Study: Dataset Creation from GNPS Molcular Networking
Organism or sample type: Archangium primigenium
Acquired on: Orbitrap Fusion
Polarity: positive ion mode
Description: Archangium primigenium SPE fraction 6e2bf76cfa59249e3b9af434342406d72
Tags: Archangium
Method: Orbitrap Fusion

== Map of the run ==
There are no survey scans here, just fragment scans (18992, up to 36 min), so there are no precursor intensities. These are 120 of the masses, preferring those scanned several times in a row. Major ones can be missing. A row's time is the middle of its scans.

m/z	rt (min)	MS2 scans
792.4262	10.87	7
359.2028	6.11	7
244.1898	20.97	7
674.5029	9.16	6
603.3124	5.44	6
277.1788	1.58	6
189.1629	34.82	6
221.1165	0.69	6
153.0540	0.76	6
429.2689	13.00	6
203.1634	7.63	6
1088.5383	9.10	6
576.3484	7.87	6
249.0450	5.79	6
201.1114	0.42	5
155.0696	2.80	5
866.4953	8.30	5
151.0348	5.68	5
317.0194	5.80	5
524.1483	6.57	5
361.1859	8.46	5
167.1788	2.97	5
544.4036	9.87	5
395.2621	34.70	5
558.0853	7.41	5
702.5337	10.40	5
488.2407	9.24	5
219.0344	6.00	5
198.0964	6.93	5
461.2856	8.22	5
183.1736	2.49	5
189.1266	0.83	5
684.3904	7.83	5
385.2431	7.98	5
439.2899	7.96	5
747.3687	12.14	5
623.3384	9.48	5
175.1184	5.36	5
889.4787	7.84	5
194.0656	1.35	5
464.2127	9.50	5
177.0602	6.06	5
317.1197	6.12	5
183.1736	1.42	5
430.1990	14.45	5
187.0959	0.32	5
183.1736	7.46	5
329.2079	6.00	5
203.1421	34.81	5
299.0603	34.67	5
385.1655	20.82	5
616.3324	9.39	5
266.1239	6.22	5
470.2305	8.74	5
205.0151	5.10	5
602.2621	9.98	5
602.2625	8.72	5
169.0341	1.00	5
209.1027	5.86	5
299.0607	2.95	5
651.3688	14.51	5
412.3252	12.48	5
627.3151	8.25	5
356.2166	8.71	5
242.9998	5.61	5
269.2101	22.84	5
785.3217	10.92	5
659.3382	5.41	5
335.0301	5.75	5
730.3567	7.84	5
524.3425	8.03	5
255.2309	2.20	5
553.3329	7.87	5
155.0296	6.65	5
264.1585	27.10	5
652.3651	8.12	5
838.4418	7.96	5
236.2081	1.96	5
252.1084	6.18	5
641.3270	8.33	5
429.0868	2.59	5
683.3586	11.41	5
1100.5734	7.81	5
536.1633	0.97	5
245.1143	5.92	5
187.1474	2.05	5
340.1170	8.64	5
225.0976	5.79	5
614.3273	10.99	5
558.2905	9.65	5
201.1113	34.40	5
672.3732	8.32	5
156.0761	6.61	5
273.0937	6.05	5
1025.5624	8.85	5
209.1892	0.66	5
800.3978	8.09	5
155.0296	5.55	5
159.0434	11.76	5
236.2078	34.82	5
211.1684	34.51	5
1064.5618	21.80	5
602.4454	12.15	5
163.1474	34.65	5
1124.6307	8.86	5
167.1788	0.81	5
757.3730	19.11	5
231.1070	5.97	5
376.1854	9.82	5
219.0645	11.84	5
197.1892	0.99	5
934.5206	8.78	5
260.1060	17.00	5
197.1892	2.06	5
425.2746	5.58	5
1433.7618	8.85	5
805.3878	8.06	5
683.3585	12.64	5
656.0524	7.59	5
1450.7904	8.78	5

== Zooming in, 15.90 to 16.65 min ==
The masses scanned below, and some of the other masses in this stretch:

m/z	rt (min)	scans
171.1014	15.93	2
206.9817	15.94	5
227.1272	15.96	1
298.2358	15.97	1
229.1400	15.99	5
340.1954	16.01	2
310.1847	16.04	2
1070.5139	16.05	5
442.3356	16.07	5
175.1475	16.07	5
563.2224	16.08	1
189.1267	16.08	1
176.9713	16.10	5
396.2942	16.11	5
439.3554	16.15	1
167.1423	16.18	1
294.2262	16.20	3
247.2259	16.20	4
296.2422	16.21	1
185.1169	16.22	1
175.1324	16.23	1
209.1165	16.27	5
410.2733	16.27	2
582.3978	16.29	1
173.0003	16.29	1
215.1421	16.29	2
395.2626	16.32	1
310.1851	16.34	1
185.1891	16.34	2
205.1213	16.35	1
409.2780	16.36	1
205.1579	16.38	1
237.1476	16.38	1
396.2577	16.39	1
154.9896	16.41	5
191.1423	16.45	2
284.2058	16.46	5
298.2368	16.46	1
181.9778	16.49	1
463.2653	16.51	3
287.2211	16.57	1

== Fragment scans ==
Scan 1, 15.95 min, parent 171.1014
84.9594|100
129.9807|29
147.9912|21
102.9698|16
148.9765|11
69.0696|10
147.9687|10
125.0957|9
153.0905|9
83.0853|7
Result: Ion formula C9H15O3+; adduct and structure open. Another ion of the same compound would help confirm this. Much of the strong signal is not assigned to this ion.

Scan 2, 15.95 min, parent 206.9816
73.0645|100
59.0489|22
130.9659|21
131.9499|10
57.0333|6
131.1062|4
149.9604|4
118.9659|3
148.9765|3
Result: No annotation.

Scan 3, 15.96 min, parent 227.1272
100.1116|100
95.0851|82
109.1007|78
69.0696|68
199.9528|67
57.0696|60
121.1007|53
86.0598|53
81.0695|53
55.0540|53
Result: Neutral losses: C5H8O4 to 95.0851, C6H10O4 to 81.0695. Fragments with one fitting formula: 121.1007 C9H13+, 109.1007 C8H13+, 95.0851 C7H11+, 81.0695 C6H9+, 69.0696 C5H9+, 57.0696 C4H9+, 55.0540 C4H7+.

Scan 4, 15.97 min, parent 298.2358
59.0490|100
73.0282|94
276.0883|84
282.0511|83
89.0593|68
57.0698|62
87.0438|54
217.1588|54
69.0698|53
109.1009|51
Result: Ion formula C17H32NO3+; adduct and structure open.
Peak assignments:
  57.0698 = C4H9+
  59.0490 = C3H7O+
  69.0698 = C5H9+
  73.0282 = C3H5O2+
  87.0438 = C4H7O2+
  109.1009 = C8H13+
  217.1588 = C15H21O+

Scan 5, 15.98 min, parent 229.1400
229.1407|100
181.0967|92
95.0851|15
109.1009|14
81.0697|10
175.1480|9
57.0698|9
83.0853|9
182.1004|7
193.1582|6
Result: Tentative composition C10H22NaO4+. Another ion of the same compound would help confirm this.

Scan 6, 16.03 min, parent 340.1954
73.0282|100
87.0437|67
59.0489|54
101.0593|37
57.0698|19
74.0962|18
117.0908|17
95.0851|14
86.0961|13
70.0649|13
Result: Ion C14H30NO8+, likely [M+NH4]+ of C14H26O8; structure open.
Peak assignments:
  57.0698 = C4H9+
  59.0489 = C3H7O+
  73.0282 = C3H5O2+
  87.0437 = C4H7O2+
  95.0851 = C7H11+
  101.0593 = C5H9O2+
  117.0908 = C6H13O2+

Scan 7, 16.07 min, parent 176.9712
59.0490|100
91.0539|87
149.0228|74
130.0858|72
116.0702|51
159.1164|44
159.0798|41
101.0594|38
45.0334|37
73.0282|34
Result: No annotation.

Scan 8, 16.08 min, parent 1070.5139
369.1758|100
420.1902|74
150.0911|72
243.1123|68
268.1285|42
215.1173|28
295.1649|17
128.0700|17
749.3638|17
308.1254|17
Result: Fragments with one fitting formula: 150.0911 C9H12NO+, 128.0700 C6H10NO2+.

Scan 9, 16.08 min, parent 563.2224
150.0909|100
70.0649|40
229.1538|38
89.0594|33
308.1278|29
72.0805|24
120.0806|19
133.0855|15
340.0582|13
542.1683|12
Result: Fragments with one fitting formula: 150.0909 C9H12NO+, 133.0855 C6H13O3+, 120.0806 C8H10N+, 89.0594 C4H9O2+, 72.0805 C4H10N+, 70.0649 C4H8N+. Often a marker: 120.0806 (phenylalanine immonium), 89.0594 (polyethylene glycol unit), 70.0649 (proline immonium); isomers are possible.

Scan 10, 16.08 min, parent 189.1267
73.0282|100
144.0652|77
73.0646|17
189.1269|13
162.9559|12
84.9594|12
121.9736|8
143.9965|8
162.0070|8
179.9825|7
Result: Tentative composition C13H17O+. This spectrum alone may not be enough to confirm it. Much of the strong signal is not assigned to this ion.

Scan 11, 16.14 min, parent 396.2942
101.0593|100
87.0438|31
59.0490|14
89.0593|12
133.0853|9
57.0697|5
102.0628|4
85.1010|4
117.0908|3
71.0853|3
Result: Ion C19H42NO7+, likely [M+NH4]+ of C19H38O7; structure open.
Peak assignments:
  57.0697 = C4H9+
  59.0490 = C3H7O+
  87.0438 = C4H7O2+
  89.0593 = C4H9O2+
  101.0593 = C5H9O2+
  133.0853 = C6H13O3+

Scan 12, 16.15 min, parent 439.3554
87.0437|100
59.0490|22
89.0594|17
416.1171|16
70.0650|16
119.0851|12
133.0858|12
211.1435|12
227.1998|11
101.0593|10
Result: Fragments with one fitting formula: 133.0858 C6H13O3+, 119.0851 C9H11+, 101.0593 C5H9O2+, 89.0594 C4H9O2+, 87.0437 C4H7O2+, 70.0650 C4H8N+, 59.0490 C3H7O+. Often a marker: 89.0594 (polyethylene glycol unit), 70.0650 (proline immonium); isomers are possible.

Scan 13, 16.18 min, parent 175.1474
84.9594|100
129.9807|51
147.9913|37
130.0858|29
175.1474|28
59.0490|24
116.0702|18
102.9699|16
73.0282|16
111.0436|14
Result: Tentative composition C13H19+. This spectrum alone may not be enough to confirm it. Much of the strong signal is not assigned to this ion.

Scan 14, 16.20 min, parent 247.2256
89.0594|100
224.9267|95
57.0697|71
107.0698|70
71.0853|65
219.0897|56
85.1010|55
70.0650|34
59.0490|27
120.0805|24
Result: Fragments with one fitting formula: 107.0698 C4H11O3+, 89.0594 C4H9O2+, 85.1010 C6H13+, 71.0853 C5H11+, 59.0490 C3H7O+, 57.0697 C4H9+. Often a marker: 89.0594 (polyethylene glycol unit); isomers are possible.

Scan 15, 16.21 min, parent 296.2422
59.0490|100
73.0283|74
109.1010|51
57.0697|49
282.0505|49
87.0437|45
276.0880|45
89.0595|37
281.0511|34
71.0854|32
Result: Ion formula C14H34NO5+; adduct and structure open. A better scan would help confirm this.
Peak assignments:
  57.0697 = C4H9+
  59.0490 = C3H7O+
  71.0854 = C5H11+
  73.0283 = C3H5O2+
  87.0437 = C4H7O2+
  89.0595 = C4H9O2+
  109.1010 = C8H13+

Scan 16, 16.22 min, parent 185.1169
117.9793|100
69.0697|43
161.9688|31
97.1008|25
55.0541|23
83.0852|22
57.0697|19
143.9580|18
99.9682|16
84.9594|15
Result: Ion C10H17O3+, likely [M+H]+ of C10H16O3; structure open. Much of the strong signal is not assigned to this ion.

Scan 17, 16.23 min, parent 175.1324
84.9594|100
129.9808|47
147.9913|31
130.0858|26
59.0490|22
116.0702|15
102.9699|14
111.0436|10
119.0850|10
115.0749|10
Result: Tentative composition C9H19O3+. May be an in-source fragment. Much of the strong signal is not assigned to this ion.

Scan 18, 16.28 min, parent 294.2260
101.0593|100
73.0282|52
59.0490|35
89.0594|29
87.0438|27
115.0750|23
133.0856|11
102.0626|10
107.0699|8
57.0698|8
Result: Ion C14H32NO5+, likely [M+NH4]+ of C14H28O5; structure open.
Peak assignments:
  57.0698 = C4H9+
  59.0490 = C3H7O+
  73.0282 = C3H5O2+
  87.0438 = C4H7O2+
  89.0594 = C4H9O2+
  101.0593 = C5H9O2+
  107.0699 = C4H11O3+
  115.0750 = C6H11O2+
  133.0856 = C6H13O3+

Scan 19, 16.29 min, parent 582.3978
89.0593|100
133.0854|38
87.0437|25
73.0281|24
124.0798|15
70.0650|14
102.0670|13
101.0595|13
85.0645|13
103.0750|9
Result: Candidate ion formulas, none certain: C32H56NO8+, score 0.68. If C32H56NO8+: assigned product ions: 103.0750 C5H11O2+, 101.0595 C5H9O2+, 87.0437 C4H7O2+, 85.0645 C5H9O+, 73.0281 C3H5O2+.

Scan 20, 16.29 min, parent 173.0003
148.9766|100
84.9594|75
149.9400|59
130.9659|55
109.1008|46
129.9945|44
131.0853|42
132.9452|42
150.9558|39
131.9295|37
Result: Neutral losses: HNCO to 129.9945.

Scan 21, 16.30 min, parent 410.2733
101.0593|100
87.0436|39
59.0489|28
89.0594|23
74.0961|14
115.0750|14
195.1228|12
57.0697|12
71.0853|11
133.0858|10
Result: Precursor ion composition C19H40NO8+; no structure assigned.
Peak assignments:
  57.0697 = C4H9+
  59.0489 = C3H7O+
  71.0853 = C5H11+
  87.0436 = C4H7O2+
  89.0594 = C4H9O2+
  101.0593 = C5H9O2+
  115.0750 = C6H11O2+
  133.0858 = C6H13O3+
  195.1228 = C8H19O5+

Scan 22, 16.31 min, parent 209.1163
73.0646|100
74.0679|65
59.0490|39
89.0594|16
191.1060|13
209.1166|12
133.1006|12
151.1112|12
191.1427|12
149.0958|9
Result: Ion C12H17O3+, likely [M+H]+ of C12H16O3; structure open.
Peak assignments:
  59.0490 = C3H7O+
  73.0646 = C4H9O+
  133.1006 = C10H13+ (loss of C2H4O3)
  149.0958 = C10H13O+ (loss of C2H4O2)
  151.1112 = C10H15O+ (loss of C2H2O2)
  191.1060 = C12H15O2+ (loss of H2O)
  209.1166 = C12H17O3+ (precursor)

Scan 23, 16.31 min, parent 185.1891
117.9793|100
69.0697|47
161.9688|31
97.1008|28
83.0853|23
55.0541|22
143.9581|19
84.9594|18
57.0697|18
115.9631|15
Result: Ion C12H25O+, likely [M+H]+ of C12H24O; structure open. Much of the strong signal is not assigned to this ion.

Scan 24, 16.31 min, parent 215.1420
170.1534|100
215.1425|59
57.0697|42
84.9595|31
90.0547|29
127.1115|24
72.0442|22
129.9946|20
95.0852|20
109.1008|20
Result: Tentative composition C15H19O+. Much of the strong signal is not assigned to this ion.

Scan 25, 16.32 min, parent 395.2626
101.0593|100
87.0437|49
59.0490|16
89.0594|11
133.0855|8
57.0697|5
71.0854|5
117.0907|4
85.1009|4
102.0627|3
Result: Ion C19H39O8+, likely [M+H]+ of C19H38O8; structure open.
Peak assignments:
  57.0697 = C4H9+
  59.0490 = C3H7O+
  71.0854 = C5H11+
  87.0437 = C4H7O2+
  89.0594 = C4H9O2+
  101.0593 = C5H9O2+
  133.0855 = C6H13O3+

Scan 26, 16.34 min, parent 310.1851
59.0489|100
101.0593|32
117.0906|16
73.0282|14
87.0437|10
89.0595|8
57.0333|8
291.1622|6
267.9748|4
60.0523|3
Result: Ion C13H28NO7+, likely [M+NH4]+ of C13H24O7; structure open.
Peak assignments:
  57.0333 = C3H5O+
  59.0489 = C3H7O+
  73.0282 = C3H5O2+
  87.0437 = C4H7O2+
  89.0595 = C4H9O2+
  101.0593 = C5H9O2+
  117.0906 = C6H13O2+

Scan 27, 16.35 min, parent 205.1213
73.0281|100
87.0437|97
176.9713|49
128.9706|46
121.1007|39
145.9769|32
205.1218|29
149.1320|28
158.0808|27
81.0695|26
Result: Ion formula C13H17O2+; adduct and structure open.
Peak assignments:
  73.0281 = C3H5O2+
  81.0695 = C6H9+
  87.0437 = C4H7O2+
  121.1007 = C9H13+ (loss of C4H4O2)
  149.1320 = C11H17+ (loss of C2O2)
  205.1218 = C13H17O2+ (precursor)

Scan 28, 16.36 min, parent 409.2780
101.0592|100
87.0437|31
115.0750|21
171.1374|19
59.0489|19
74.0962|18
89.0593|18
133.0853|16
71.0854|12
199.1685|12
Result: Tentative composition C20H41O8+. This spectrum alone may not be enough to confirm it.
Peak assignments:
  59.0489 = C3H7O+
  71.0854 = C5H11+
  87.0437 = C4H7O2+
  89.0593 = C4H9O2+
  101.0592 = C5H9O2+
  115.0750 = C6H11O2+
  133.0853 = C6H13O3+
  171.1374 = C10H19O2+
  199.1685 = C12H23O2+

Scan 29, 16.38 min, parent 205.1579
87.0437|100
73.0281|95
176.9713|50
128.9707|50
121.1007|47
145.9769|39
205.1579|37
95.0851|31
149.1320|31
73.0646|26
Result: Ion formula C14H21O+; adduct and structure open. Much of the strong signal is not assigned to this ion.

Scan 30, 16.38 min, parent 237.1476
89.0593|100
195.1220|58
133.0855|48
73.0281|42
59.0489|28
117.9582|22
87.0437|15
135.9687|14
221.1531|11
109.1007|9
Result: Ion C14H21O3+, likely [M+H]+ of C14H20O3; structure open.
Peak assignments:
  59.0489 = C3H7O+
  73.0281 = C3H5O2+
  87.0437 = C4H7O2+
  109.1007 = C8H13+

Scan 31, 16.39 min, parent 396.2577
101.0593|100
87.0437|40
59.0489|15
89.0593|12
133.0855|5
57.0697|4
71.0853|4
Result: Candidate ion formulas, none certain: C18H38NO8+, score 0.71. The first would be C18H34O8 as [M+NH4]+. If C18H38NO8+: assigned ions: 133.0855 C6H13O3+, 101.0593 C5H9O2+, 89.0593 C4H9O2+, 87.0437 C4H7O2+, 71.0853 C5H11+, 59.0489 C3H7O+, 57.0697 C4H9+.

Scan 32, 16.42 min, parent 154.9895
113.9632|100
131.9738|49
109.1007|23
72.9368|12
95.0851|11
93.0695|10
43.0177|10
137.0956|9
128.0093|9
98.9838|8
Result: Likely iron adduct ion: FeC4H7N2O+.

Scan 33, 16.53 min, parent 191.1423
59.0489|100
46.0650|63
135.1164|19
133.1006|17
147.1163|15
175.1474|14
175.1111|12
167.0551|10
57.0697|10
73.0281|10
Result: Ion formula C13H19O+; adduct and structure open.
Peak assignments:
  57.0697 = C4H9+
  59.0489 = C3H7O+
  133.1006 = C10H13+ (loss of C3H6O)
  135.1164 = C10H15+ (loss of C3H4O)
  147.1163 = C11H15+ (loss of C2H4O)
  175.1111 = C12H15O+ (loss of CH4)

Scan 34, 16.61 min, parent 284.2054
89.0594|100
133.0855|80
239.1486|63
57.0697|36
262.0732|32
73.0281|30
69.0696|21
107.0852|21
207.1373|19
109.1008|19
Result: Tentative composition C12H30NO6+. This spectrum alone may not be enough to confirm it.
Peak assignments:
  57.0697 = C4H9+
  69.0696 = C5H9+
  73.0281 = C3H5O2+
  89.0594 = C4H9O2+
  107.0852 = C8H11+
  109.1008 = C8H13+
  133.0855 = C6H13O3+
  239.1486 = C10H23O6+ (loss of C2H7N)

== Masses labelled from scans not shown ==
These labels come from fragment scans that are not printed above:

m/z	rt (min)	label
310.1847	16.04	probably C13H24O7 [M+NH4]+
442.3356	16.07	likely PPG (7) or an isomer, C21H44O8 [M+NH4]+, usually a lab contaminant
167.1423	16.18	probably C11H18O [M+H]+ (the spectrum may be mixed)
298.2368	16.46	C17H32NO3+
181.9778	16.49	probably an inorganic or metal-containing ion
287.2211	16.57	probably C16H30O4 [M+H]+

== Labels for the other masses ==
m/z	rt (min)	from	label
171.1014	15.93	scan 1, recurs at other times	probably C9H15O3+ (the spectrum may be mixed) (perhaps background, or a peak's tail)
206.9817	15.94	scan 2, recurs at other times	unknown (perhaps background, or a peak's tail)
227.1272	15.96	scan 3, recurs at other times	unknown (perhaps background, or a peak's tail)
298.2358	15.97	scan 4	C17H32NO3+
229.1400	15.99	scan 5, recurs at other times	tentatively C10H22NaO4+ (perhaps background, or a peak's tail)
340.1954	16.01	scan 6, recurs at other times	probably C14H26O8 [M+NH4]+ (perhaps background, or a peak's tail)
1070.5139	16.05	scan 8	unknown
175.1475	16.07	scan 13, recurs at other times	tentatively C13H19+ (the spectrum may be mixed) (perhaps background, or a peak's tail)
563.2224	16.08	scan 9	unknown
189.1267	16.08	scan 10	tentatively C13H17O+ (the spectrum may be mixed)
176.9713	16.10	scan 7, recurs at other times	unknown (perhaps background, or a peak's tail)
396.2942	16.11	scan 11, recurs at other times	probably C19H38O7 [M+NH4]+ (perhaps background, or a peak's tail)
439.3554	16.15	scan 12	unknown
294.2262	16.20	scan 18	probably C14H28O5 [M+NH4]+
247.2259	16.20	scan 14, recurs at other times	unknown (perhaps background, or a peak's tail)
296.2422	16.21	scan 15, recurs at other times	probably C14H34NO5+ (perhaps background, or a peak's tail)
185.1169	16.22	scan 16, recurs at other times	probably C10H16O3 [M+H]+ (the spectrum may be mixed) (perhaps background, or a peak's tail)
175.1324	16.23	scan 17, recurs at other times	tentatively C9H19O3+ (the spectrum may be mixed) (perhaps background, or a peak's tail)
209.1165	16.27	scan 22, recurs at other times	probably C12H16O3 [M+H]+ (perhaps background, or a peak's tail)
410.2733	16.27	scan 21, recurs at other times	C19H40NO8+ (perhaps background, or a peak's tail)
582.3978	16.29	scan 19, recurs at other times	unknown (perhaps background, or a peak's tail)
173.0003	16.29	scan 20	unknown
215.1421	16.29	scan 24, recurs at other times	tentatively C15H19O+ (the spectrum may be mixed) (perhaps background, or a peak's tail)
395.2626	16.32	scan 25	probably C19H38O8 [M+H]+
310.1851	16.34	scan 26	probably C13H24O7 [M+NH4]+
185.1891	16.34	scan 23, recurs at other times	probably C12H24O [M+H]+ (the spectrum may be mixed) (perhaps background, or a peak's tail)
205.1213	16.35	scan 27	C13H17O2+
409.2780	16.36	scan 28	tentatively C20H41O8+
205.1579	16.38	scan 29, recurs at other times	probably C14H21O+ (the spectrum may be mixed) (perhaps background, or a peak's tail)
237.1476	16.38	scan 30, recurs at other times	probably C14H20O3 [M+H]+ (perhaps background, or a peak's tail)
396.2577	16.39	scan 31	unknown
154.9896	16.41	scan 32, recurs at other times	probably an iron adduct ion (perhaps background, or a peak's tail)
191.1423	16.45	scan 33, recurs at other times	C13H19O+ (perhaps background, or a peak's tail)
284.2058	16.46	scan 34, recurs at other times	tentatively C12H30NO6+ (perhaps background, or a peak's tail)
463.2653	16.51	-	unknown